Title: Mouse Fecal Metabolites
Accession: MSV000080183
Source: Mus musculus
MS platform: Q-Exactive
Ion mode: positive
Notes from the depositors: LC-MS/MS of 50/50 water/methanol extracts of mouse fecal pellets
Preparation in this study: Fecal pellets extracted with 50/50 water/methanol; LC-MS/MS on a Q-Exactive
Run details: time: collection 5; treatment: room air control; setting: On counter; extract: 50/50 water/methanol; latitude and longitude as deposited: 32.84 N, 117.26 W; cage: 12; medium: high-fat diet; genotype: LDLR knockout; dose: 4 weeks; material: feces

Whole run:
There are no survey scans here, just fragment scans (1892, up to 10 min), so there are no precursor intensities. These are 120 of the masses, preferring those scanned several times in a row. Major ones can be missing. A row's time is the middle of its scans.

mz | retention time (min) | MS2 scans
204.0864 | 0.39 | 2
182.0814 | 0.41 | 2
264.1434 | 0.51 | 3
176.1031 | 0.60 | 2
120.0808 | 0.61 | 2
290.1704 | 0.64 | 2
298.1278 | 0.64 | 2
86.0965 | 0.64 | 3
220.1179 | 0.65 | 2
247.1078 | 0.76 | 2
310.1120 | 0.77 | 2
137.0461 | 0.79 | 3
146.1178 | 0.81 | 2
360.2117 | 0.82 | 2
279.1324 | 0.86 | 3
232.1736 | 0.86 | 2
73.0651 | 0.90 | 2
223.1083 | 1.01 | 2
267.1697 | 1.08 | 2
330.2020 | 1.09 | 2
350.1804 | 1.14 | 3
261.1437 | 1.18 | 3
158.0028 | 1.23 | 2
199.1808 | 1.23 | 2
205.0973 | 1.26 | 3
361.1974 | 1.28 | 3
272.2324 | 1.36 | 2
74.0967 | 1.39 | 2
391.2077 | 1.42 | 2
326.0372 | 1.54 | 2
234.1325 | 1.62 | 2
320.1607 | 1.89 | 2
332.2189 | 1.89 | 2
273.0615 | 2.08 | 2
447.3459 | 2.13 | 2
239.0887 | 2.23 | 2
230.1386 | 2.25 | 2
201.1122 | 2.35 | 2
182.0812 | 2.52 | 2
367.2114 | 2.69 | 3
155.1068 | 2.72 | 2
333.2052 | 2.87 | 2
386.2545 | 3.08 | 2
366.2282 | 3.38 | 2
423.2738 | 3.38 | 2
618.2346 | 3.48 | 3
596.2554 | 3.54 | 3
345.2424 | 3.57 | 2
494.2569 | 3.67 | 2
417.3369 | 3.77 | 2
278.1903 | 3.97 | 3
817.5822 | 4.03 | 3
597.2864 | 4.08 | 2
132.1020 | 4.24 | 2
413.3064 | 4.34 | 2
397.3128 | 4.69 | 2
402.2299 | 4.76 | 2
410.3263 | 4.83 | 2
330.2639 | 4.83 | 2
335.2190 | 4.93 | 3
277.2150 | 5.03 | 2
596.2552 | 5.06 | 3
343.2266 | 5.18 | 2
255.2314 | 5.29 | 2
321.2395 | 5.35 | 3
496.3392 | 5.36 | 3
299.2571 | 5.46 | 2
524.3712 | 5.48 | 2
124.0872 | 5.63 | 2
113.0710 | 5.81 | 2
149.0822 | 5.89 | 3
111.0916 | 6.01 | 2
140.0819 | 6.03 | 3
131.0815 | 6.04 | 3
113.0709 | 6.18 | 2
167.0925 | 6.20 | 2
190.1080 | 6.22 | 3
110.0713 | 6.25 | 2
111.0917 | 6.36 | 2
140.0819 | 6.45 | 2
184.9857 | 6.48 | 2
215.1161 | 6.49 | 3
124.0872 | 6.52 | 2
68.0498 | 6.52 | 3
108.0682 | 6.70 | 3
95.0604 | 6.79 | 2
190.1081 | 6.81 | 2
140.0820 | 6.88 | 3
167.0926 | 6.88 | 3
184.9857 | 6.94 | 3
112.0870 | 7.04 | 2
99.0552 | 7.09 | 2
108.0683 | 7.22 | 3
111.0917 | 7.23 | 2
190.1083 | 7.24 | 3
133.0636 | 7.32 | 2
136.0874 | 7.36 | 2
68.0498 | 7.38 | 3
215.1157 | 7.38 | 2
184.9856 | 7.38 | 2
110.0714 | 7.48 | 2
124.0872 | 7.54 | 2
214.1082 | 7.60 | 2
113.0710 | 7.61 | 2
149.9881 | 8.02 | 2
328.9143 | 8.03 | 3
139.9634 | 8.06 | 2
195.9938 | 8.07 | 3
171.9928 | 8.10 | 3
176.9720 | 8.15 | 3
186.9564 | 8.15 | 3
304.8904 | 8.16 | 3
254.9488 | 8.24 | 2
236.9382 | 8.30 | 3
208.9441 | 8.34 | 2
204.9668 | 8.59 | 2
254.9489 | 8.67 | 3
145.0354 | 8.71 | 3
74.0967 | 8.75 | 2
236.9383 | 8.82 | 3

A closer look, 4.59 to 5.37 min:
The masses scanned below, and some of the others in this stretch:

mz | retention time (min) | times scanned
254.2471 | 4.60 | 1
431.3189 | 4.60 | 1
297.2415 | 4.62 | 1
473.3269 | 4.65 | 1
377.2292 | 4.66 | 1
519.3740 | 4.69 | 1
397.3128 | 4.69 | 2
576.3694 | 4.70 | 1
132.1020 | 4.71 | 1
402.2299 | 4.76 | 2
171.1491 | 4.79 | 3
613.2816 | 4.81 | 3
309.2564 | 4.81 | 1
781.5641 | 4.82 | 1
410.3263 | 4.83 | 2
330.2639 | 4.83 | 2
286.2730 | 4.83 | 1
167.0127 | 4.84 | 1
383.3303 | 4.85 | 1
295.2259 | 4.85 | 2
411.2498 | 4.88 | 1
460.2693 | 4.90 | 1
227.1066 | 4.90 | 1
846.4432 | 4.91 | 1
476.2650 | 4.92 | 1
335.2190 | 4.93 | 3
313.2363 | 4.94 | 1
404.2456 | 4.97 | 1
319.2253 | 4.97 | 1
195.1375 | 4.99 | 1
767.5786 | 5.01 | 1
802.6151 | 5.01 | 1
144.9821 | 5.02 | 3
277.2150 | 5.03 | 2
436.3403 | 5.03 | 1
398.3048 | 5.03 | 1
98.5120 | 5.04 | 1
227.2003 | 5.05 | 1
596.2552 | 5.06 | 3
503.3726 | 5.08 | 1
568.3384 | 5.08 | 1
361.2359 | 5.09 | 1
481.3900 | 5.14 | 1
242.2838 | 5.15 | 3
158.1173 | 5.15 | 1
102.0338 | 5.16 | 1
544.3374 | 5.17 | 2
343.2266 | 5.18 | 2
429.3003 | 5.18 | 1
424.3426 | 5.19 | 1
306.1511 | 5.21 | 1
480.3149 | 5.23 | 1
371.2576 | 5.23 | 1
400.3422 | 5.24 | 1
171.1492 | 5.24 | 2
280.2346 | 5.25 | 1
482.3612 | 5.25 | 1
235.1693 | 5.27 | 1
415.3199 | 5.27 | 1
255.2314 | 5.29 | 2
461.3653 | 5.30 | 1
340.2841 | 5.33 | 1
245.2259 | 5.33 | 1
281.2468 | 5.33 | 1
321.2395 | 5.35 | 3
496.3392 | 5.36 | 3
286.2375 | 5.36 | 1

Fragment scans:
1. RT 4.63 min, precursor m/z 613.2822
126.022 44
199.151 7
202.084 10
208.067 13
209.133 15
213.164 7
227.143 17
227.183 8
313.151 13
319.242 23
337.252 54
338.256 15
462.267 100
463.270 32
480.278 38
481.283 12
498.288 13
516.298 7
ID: [M+NH4]+ of C26H45NO10S2; a weak lead is 3-Sulfocholyltaurine, CC(CCC(=O)NCCS(=O)(=O)O)C1CCC2C3C(O)CC4CC(OS(=O)(=O)O)CCC4(C)C3CC(O)C12C or something close to it. Class: Steroids and steroid derivatives.
Ranked candidates for C26H45NO10S2 [M+NH4]+: 0.28 3-Sulfocholyltaurine, CC(CCC(=O)NCCS(=O)(=O)O)C1CCC2C3C(O)CC4CC(OS(=O)(=O)O)CCC4(C)C3CC(O)C12C | 0.14 CC(CCC(=O)NCCS(=O)(=O)O)C1CCC2C3C(OS(=O)(=O)O)CC4CC(O)CCC4(C)C3CC(O)C12C | 0.03 CC(CCC(=O)NCCS(=O)(=O)O)C1CCC2C3C(O)CC4CC(O)CCC4(C)C3CC(OS(=O)(=O)O)C12C (in silico) | 0.55 none of these
Annotated peaks: 126.022 C2H8NO3S+ | 199.151 C12H23S+ | 213.164 C16H21+ | 227.143 C16H19O+ | 227.183 C14H27S+ | 498.288 C23H48NO6S2+ | 516.298 C26H46NO7S+

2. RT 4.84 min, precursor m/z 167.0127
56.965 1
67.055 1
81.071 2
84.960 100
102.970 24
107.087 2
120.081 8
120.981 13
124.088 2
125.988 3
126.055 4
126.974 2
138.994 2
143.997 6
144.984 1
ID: Reads as inorganic or metal-containing ion.

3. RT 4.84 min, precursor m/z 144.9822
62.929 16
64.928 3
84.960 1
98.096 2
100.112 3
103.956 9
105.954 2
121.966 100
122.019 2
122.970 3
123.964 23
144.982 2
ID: Reads as inorganic or metal-containing ion.

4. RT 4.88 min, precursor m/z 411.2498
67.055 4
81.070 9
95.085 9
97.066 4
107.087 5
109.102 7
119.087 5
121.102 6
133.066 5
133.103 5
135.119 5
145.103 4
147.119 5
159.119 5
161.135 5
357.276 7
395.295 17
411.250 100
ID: Tentative composition C24H36NaO4+. This scan alone may not settle the call.

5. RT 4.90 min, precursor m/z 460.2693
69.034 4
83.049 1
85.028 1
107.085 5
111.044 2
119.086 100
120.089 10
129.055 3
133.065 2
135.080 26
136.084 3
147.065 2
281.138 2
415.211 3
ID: Fragments with one fitting formula: 119.086 C9H11+. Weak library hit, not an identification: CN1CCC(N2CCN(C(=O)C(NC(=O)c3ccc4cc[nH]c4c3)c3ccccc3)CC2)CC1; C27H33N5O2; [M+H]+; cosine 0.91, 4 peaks.

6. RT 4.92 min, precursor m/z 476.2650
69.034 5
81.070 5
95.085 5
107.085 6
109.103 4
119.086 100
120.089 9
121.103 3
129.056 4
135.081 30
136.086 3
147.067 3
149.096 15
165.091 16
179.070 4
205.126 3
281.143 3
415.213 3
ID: Fragments with one fitting formula: 119.086 C9H11+, 107.085 C8H11+, 95.085 C7H11+, 81.070 C6H9+.

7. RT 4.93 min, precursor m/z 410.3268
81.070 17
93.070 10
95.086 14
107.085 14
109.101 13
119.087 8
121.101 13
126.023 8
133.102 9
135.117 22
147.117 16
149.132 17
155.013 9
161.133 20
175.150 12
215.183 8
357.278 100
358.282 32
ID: [M+NH4]+ of C24H40O4; probably Deoxycholic acid, CC(CCC(=O)O)C1CCC2C3CCC4CC(O)CCC4(C)C3CC(O)C12C or a near isomer. Class: Steroids and steroid derivatives.
Ranked candidates for C24H40O4 [M+NH4]+: 0.40 Deoxycholic acid, CC(CCC(=O)O)C1CCC2C3CCC4CC(O)CCC4(C)C3CC(O)C12C | 0.08 Hyodeoxycholic acid, CC(CCC(=O)O)C1CCC2C3CC(O)C4CC(O)CCC4(C)C3CCC12C | 0.08 ChenoDeoxyCholic acid, CC(CCC(=O)O)C1CCC2C3C(O)CC4CC(O)CCC4(C)C3CCC12C | 0.04 CC(CCC(=O)O)C1CCC2C3CCC4CC(O)CCC4(C)C3C(O)CC12C | 0.04 11beta,12beta-Dihydroxy-5beta-cholan-24-oic Acid, CC(CCC(=O)O)C1CCC2C3CCC4CCCCC4(C)C3C(O)C(O)C12C | 0.36 none of these
Annotated peaks: 81.070 C6H9+ | 93.070 C7H9+ | 95.086 C7H11+ | 107.085 C8H11+ | 109.101 C8H13+ | 121.101 C9H13+ | 133.102 C10H13+ | 135.117 C10H15+ | 147.117 C11H15+ | 149.132 C11H17+ | 161.133 C12H17+ | 357.278 C24H37O2+

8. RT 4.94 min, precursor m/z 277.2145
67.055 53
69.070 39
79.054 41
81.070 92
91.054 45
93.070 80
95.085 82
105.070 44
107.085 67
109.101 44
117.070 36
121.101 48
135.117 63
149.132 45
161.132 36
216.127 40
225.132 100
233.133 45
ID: Fragments with one fitting formula: 149.132 C11H17+, 135.117 C10H15+, 121.101 C9H13+, 117.070 C9H9+, 109.101 C8H13+, 107.085 C8H11+, 105.070 C8H9+, 95.085 C7H11+, 93.070 C7H9+, 91.054 C7H7+, 81.070 C6H9+, 79.054 C6H7+, 69.070 C5H9+, 67.055 C5H7+. Commonly read as 91.054 (benzyl or tropylium), though other structures fit.

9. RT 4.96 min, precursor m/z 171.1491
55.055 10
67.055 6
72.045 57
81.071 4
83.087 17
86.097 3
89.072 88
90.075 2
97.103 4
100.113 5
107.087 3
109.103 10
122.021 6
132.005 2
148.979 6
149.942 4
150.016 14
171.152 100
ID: Candidate ion formulas, none certain: C9H19N2O+, score 0.50. Top candidate: [M+H]+ of C9H18N2O. Assuming C9H19N2O+: assigned ions: 89.072 C3H9N2O+, 83.087 C6H11+, 81.071 C6H9+, 72.045 C3H6NO+, 67.055 C5H7+, 55.055 C4H7+.

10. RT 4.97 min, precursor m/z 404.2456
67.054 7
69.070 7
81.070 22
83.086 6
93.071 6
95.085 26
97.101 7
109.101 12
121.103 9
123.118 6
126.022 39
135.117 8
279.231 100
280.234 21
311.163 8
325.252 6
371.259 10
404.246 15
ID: Tentative composition C20H38NO5S+.
Annotated peaks: 67.054 C5H7+ | 69.070 C5H9+ | 81.070 C6H9+ | 83.086 C6H11+ | 93.071 C7H9+ | 95.085 C7H11+ | 97.101 C7H13+ | 109.101 C8H13+ | 126.022 C2H8NO3S+ | 135.117 C10H15+ | 279.231 C18H31O2+ | 404.246 C20H38NO5S+ precursor

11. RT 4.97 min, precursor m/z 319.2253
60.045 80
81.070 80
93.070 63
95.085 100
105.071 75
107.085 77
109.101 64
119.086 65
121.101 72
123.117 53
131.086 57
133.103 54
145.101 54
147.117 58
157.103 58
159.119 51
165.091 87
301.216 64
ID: Neutral losses: H2O to 301.216. Fragments with one fitting formula: 147.117 C11H15+, 145.101 C11H13+, 131.086 C10H11+, 123.117 C9H15+, 121.101 C9H13+, 119.086 C9H11+, 109.101 C8H13+, 107.085 C8H11+, 105.071 C8H9+, 95.085 C7H11+, 93.070 C7H9+, 81.070 C6H9+, 60.045 C2H6NO+.

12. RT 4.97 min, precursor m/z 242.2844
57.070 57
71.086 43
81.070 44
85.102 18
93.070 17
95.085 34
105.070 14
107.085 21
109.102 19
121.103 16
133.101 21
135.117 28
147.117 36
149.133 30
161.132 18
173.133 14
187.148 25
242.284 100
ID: Composition C16H36N+; not identified further. This scan alone may not settle the call.

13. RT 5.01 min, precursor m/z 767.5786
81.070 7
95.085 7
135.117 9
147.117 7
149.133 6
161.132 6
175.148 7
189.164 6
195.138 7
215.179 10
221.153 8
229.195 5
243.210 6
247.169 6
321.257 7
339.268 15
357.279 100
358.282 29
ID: [M+H]+ of C48H78O7; a weak lead is CC(CCC(=O)OC1CCC2(C)C(CCC3C2CC(O)C2(C)C(C(C)CCC(=O)O)CCC32)C1)C1CCC2C3CCC4CC(O)CCC4(C)C3CC(O)C12C or something close to it. Class: Steroids and steroid derivatives.
Annotated peaks: 81.070 C6H9+ | 95.085 C7H11+ | 135.117 C10H15+ | 147.117 C11H15+ | 149.133 C11H17+ | 161.132 C12H17+ | 175.148 C13H19+ | 189.164 C14H21+ | 195.138 C12H19O2+ | 215.179 C16H23+ | 221.153 C14H21O2+ | 229.195 C17H25+ | 243.210 C18H27+ | 247.169 C16H23O2+ | 321.257 C24H33+ | 339.268 C24H35O+ | 357.279 C24H37O2+

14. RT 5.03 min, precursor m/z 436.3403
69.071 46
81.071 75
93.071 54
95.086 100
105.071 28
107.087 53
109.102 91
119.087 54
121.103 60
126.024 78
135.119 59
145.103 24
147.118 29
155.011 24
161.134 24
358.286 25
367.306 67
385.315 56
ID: Tentative composition C26H46NO4+.
Annotated peaks: 69.071 C5H9+ | 81.071 C6H9+ | 93.071 C7H9+ | 95.086 C7H11+ | 105.071 C8H9+ | 107.087 C8H11+ | 109.102 C8H13+ | 147.118 C11H15+ | 161.134 C12H17+

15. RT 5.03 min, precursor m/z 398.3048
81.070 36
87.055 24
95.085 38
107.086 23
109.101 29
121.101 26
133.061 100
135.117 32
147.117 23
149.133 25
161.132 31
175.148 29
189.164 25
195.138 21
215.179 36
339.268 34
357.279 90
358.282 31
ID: Tentative composition C26H40NO2+.
Ranked candidates for C26H43NO4 [M+H-2H2O]+: 0.10 CC(=O)NC1CC2CC(O)CCC2(C)C2CCC3(C)C(C(C)CCC(=O)O)CCC3C12 | 0.07 CC(=O)NC1CCC2(C)C(C1)CC(O)C1C2CCC2(C)C(C(C)CCC(=O)O)CCC12 (in silico) | 0.83 none of these
Annotated peaks: 81.070 C6H9+ | 95.085 C7H11+ | 107.086 C8H11+ | 109.101 C8H13+ | 121.101 C9H13+ | 135.117 C10H15+ | 147.117 C11H15+ | 149.133 C11H17+ | 161.132 C12H17+ | 175.148 C13H19+ | 189.164 C14H21+ | 195.138 C12H19O2+ | 215.179 C16H23+ | 339.268 C24H35O+ | 357.279 C24H37O2+

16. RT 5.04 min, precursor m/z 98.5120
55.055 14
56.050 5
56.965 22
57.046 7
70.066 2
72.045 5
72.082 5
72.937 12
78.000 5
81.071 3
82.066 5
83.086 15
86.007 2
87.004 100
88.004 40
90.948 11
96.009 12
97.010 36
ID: Unknown.

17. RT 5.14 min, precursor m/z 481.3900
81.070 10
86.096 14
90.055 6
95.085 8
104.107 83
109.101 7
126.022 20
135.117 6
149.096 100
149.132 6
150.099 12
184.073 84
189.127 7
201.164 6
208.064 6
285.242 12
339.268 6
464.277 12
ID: Fragments with one fitting formula: 149.132 C11H17+, 135.117 C10H15+, 109.101 C8H13+, 104.107 C5H14NO+, 95.085 C7H11+, 90.055 C3H8NO2+, 86.096 C5H12N+, 81.070 C6H9+. Commonly read as 104.107 (choline), though other structures fit.

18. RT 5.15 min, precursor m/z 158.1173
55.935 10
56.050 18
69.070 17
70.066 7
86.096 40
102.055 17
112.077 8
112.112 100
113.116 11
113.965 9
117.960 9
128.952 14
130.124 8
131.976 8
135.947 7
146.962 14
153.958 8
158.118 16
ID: C8H16NO2+; most likely C8H15NO2 as [M+H]+. No structure assigned.
Ranked candidates for C8H15NO2 [M+H]+: 0.09 2-methyl-4-(2-methylpropyl)-1,3-oxazolidin-5-one, CC(C)CC1NC(C)OC1=O | 0.05 2-(ethenylamino)-4-methylpentanoic acid, C=CNC(CC(C)C)C(=O)O | 0.86 none of these
Annotated peaks: 56.050 C3H6N+ | 69.070 C5H9+ | 70.066 C4H8N+ | 86.096 C5H12N+ | 102.055 C4H8NO2+ | 112.077 C6H10NO+ | 112.112 C7H14N+ | 158.118 C8H16NO2+ precursor

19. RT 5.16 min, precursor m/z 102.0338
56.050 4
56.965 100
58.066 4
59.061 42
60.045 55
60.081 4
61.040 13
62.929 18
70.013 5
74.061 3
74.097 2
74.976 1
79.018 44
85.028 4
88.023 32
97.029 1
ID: No annotation.

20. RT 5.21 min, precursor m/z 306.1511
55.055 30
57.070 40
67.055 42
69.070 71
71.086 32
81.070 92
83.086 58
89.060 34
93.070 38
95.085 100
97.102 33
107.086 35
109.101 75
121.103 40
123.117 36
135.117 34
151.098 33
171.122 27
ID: Candidate ion formulas, none certain: C17H24NO2S+, score 0.65; C20H20NO2+, score 0.17. Top candidate: [M+H]+ of C17H23NO2S. Assuming C17H24NO2S+: fragments: 135.117 C10H15+, 123.117 C9H15+, 109.101 C8H13+, 107.086 C8H11+, 97.102 C7H13+, 95.085 C7H11+, 93.070 C7H9+, 83.086 C6H11+, 81.070 C6H9+, 71.086 C5H11+, 69.070 C5H9+, 67.055 C5H7+, 57.070 C4H9+, 55.055 C4H7+.

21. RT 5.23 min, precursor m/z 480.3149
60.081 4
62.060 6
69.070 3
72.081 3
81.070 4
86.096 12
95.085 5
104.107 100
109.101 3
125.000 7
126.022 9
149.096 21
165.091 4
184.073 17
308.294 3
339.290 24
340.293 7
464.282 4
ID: Fragments with one fitting formula: 104.107 C5H14NO+, 86.096 C5H12N+, 62.060 C2H8NO+. Commonly read as 104.107 (choline), though other structures fit.

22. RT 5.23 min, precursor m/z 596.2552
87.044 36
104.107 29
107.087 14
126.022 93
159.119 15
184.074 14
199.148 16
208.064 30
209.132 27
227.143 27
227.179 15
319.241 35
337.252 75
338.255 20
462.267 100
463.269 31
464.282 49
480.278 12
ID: [M+H]+ of C26H45NO10S2; a weak lead is 3-Sulfocholyltaurine, CC(CCC(=O)NCCS(=O)(=O)O)C1CCC2C3C(O)CC4CC(OS(=O)(=O)O)CCC4(C)C3CC(O)C12C or something close to it. Class: Steroids and steroid derivatives.
Ranked candidates for C26H45NO10S2 [M+H]+: 0.17 3-Sulfocholyltaurine, CC(CCC(=O)NCCS(=O)(=O)O)C1CCC2C3C(O)CC4CC(OS(=O)(=O)O)CCC4(C)C3CC(O)C12C | 0.09 CC(CCC(=O)NCCS(=O)(=O)O)C1CCC2C3C(OS(=O)(=O)O)CC4CC(O)CCC4(C)C3CC(O)C12C | 0.05 CC(CCC(=O)NCCS(=O)(=O)O)C1CCC2C3C(OS(=O)(=O)O)C(O)C4CC(O)CCC4(C)C3CCC12C | 0.69 none of these
Annotated peaks: 87.044 C4H7O2+ | 104.107 C5H14NO+ | 107.087 C8H11+ | 126.022 C2H8NO3S+ | 199.148 C15H19+ | 208.064 C7H14NO4S+ | 209.132 C16H17+ | 227.143 C16H19O+ | 227.179 C17H23+ | 319.241 C24H31+ | 337.252 C24H33O+ | 464.282 C22H42NO9+

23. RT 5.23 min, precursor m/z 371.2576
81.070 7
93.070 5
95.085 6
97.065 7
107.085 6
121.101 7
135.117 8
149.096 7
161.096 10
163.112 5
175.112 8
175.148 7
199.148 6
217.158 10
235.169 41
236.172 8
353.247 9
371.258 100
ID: [M+H]+ of C24H34O3, probably 3-oxochola-4,6-dien-24-oate, CC(CCC(=O)O)C1CCC2C3C=CC4=CC(=O)CCC4(C)C3CCC12C. Class: Steroids and steroid derivatives.
Ranked candidates for C24H34O3 [M+H]+: 0.86 3-oxochola-4,6-dien-24-oate, CC(CCC(=O)O)C1CCC2C3C=CC4=CC(=O)CCC4(C)C3CCC12C | 0.03 C=CCC1CC2=CC(=O)CCC2(C)C2CCC3(C)C(CC(=O)O)CCC3C12 | 0.11 none of these
Annotated peaks: 81.070 C6H9+ | 93.070 C7H9+ | 95.085 C7H11+ | 97.065 C6H9O+ | 107.085 C8H11+ | 121.101 C9H13+ | 135.117 C10H15+ | 149.096 C10H13O+ | 161.096 C11H13O+ | 163.112 C11H15O+ | 175.112 C12H15O+ | 175.148 C13H19+ | 199.148 C15H19+ | 217.158 C15H21O+ | 235.169 C15H23O2+ | 353.247 C24H33O2+ | 371.258 C24H35O3+ precursor

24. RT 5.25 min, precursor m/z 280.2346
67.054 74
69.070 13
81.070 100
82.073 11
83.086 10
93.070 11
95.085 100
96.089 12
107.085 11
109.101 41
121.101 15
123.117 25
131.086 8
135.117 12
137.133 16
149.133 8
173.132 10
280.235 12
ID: Composition C18H31O2+; not identified further. Class: Fatty Acyls. What was isolated is the M+1 isotope of that ion.

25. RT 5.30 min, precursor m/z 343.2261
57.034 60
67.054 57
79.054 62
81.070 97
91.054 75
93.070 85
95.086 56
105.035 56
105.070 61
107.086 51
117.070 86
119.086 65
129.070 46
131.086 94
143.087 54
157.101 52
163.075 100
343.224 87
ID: Tentative composition C20H32NaO3+. Another ion of the same compound would help confirm this.
Annotated peaks: 57.034 C3H5O+ | 67.054 C5H7+ | 79.054 C6H7+ | 81.070 C6H9+ | 91.054 C7H7+ | 93.070 C7H9+ | 95.086 C7H11+ | 105.035 C7H5O+ | 105.070 C8H9+ | 107.086 C8H11+ | 117.070 C9H9+ | 119.086 C9H11+ | 129.070 C10H9+ | 131.086 C10H11+ | 157.101 C12H13+ | 163.075 C10H11O2+ | 343.224 C20H32NaO3+ precursor

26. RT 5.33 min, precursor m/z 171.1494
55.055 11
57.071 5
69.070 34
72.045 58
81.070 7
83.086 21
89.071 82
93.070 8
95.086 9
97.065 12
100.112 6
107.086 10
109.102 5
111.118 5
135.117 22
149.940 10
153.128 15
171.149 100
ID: [M+H]+ of C9H18N2O; best candidate, uncertain: 3-Cyclohexyl-1,1-dimethylurea, CN(C)C(=O)NC1CCCCC1.
Ranked candidates for C9H18N2O [M+H]+: 0.58 3-Cyclohexyl-1,1-dimethylurea, CN(C)C(=O)NC1CCCCC1 | 0.42 none of these
Annotated peaks: 55.055 C4H7+ | 57.071 C4H9+ | 69.070 C5H9+ | 72.045 C3H6NO+ | 81.070 C6H9+ | 83.086 C6H11+ | 89.071 C3H9N2O+ | 93.070 C7H9+ | 95.086 C7H11+ | 97.065 C6H9O+ | 100.112 C6H14N+ | 107.086 C8H11+ | 109.102 C8H13+ | 111.118 C8H15+ | 171.149 C9H19N2O+ precursor

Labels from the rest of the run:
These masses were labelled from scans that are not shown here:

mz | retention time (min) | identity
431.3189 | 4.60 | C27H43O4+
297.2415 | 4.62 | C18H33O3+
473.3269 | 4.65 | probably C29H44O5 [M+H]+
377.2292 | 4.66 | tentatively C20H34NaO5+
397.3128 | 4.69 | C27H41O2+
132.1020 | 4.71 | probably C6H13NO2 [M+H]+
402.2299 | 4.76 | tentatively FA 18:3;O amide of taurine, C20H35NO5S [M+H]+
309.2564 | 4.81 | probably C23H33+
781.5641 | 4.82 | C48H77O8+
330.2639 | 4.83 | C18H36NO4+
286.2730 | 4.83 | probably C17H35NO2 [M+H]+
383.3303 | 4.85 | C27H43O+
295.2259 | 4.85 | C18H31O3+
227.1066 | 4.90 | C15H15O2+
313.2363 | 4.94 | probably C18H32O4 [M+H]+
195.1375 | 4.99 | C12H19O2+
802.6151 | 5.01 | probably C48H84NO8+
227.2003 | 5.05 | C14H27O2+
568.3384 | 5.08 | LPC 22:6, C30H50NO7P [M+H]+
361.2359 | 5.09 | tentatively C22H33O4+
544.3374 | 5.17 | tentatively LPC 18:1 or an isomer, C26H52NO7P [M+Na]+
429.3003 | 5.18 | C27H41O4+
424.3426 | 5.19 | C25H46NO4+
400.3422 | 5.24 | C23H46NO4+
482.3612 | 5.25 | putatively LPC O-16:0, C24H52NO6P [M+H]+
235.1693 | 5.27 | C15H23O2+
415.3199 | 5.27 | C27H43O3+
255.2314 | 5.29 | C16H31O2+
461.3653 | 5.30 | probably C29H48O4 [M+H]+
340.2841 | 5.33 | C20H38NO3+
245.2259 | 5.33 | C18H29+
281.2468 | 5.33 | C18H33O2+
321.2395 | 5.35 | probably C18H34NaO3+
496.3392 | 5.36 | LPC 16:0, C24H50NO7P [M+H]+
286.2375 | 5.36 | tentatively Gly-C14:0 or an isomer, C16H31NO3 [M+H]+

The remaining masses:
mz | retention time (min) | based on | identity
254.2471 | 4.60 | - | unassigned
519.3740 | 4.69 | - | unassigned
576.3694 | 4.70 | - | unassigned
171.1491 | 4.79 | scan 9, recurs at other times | unassigned (perhaps background, or a peak's tail)
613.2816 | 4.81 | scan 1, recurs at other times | tentatively 3-Sulfocholyltaurine or an isomer, C26H45NO10S2 [M+NH4]+ (perhaps background, or a peak's tail)
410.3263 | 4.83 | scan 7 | likely Deoxycholic acid or an isomer, C24H40O4 [M+NH4]+
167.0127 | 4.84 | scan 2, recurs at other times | probably an inorganic or metal-containing ion (perhaps background, or a peak's tail)
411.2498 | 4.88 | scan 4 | tentatively C24H36NaO4+
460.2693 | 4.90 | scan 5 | unassigned
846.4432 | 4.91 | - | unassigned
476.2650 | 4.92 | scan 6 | unassigned
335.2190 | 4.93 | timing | probably [M+Na]+ of the molecule that gives 313.2363 (C18H32O4)
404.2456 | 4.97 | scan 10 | tentatively C20H38NO5S+
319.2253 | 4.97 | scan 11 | unassigned
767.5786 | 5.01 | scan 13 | tentatively CC(CCC(=O)OC1CCC2(C)C(CCC3C2CC(O)C2(C)C(C(C)CCC(=O)O)CCC32)C1)C1CCC2C3CCC4CC(O)CCC4(C)C3CC(O)C12C or an isomer, C48H78O7 [M+H]+
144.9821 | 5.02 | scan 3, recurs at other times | probably an inorganic or metal-containing ion (perhaps background, or a peak's tail)
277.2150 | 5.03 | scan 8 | unassigned
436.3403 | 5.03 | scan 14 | tentatively C26H46NO4+
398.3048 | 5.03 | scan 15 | tentatively C26H40NO2+
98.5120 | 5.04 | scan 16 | unassigned
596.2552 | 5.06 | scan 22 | tentatively 3-Sulfocholyltaurine or an isomer, C26H45NO10S2 [M+H]+
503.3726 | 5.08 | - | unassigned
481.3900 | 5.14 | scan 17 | unassigned
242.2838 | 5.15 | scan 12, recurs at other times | probably C16H36N+ (perhaps background, or a peak's tail)
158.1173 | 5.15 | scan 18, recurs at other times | probably C8H15NO2 [M+H]+ (perhaps background, or a peak's tail)
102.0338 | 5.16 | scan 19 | unassigned
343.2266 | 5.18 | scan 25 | tentatively C20H32NaO3+
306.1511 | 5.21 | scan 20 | unassigned
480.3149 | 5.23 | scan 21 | unassigned
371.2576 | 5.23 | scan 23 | likely 3-oxochola-4,6-dien-24-oate, C24H34O3 [M+H]+
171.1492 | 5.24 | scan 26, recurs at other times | tentatively 3-Cyclohexyl-1,1-dimethylurea, C9H18N2O [M+H]+ (perhaps background, or a peak's tail)
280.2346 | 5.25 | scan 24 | perhaps an isotope peak of C18H31O2+

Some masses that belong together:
- At 4.94 min, 2 masses probably come from one molecule, C18H32O4: 313.2363 [M+H]+ and 335.2190 [M+Na]+.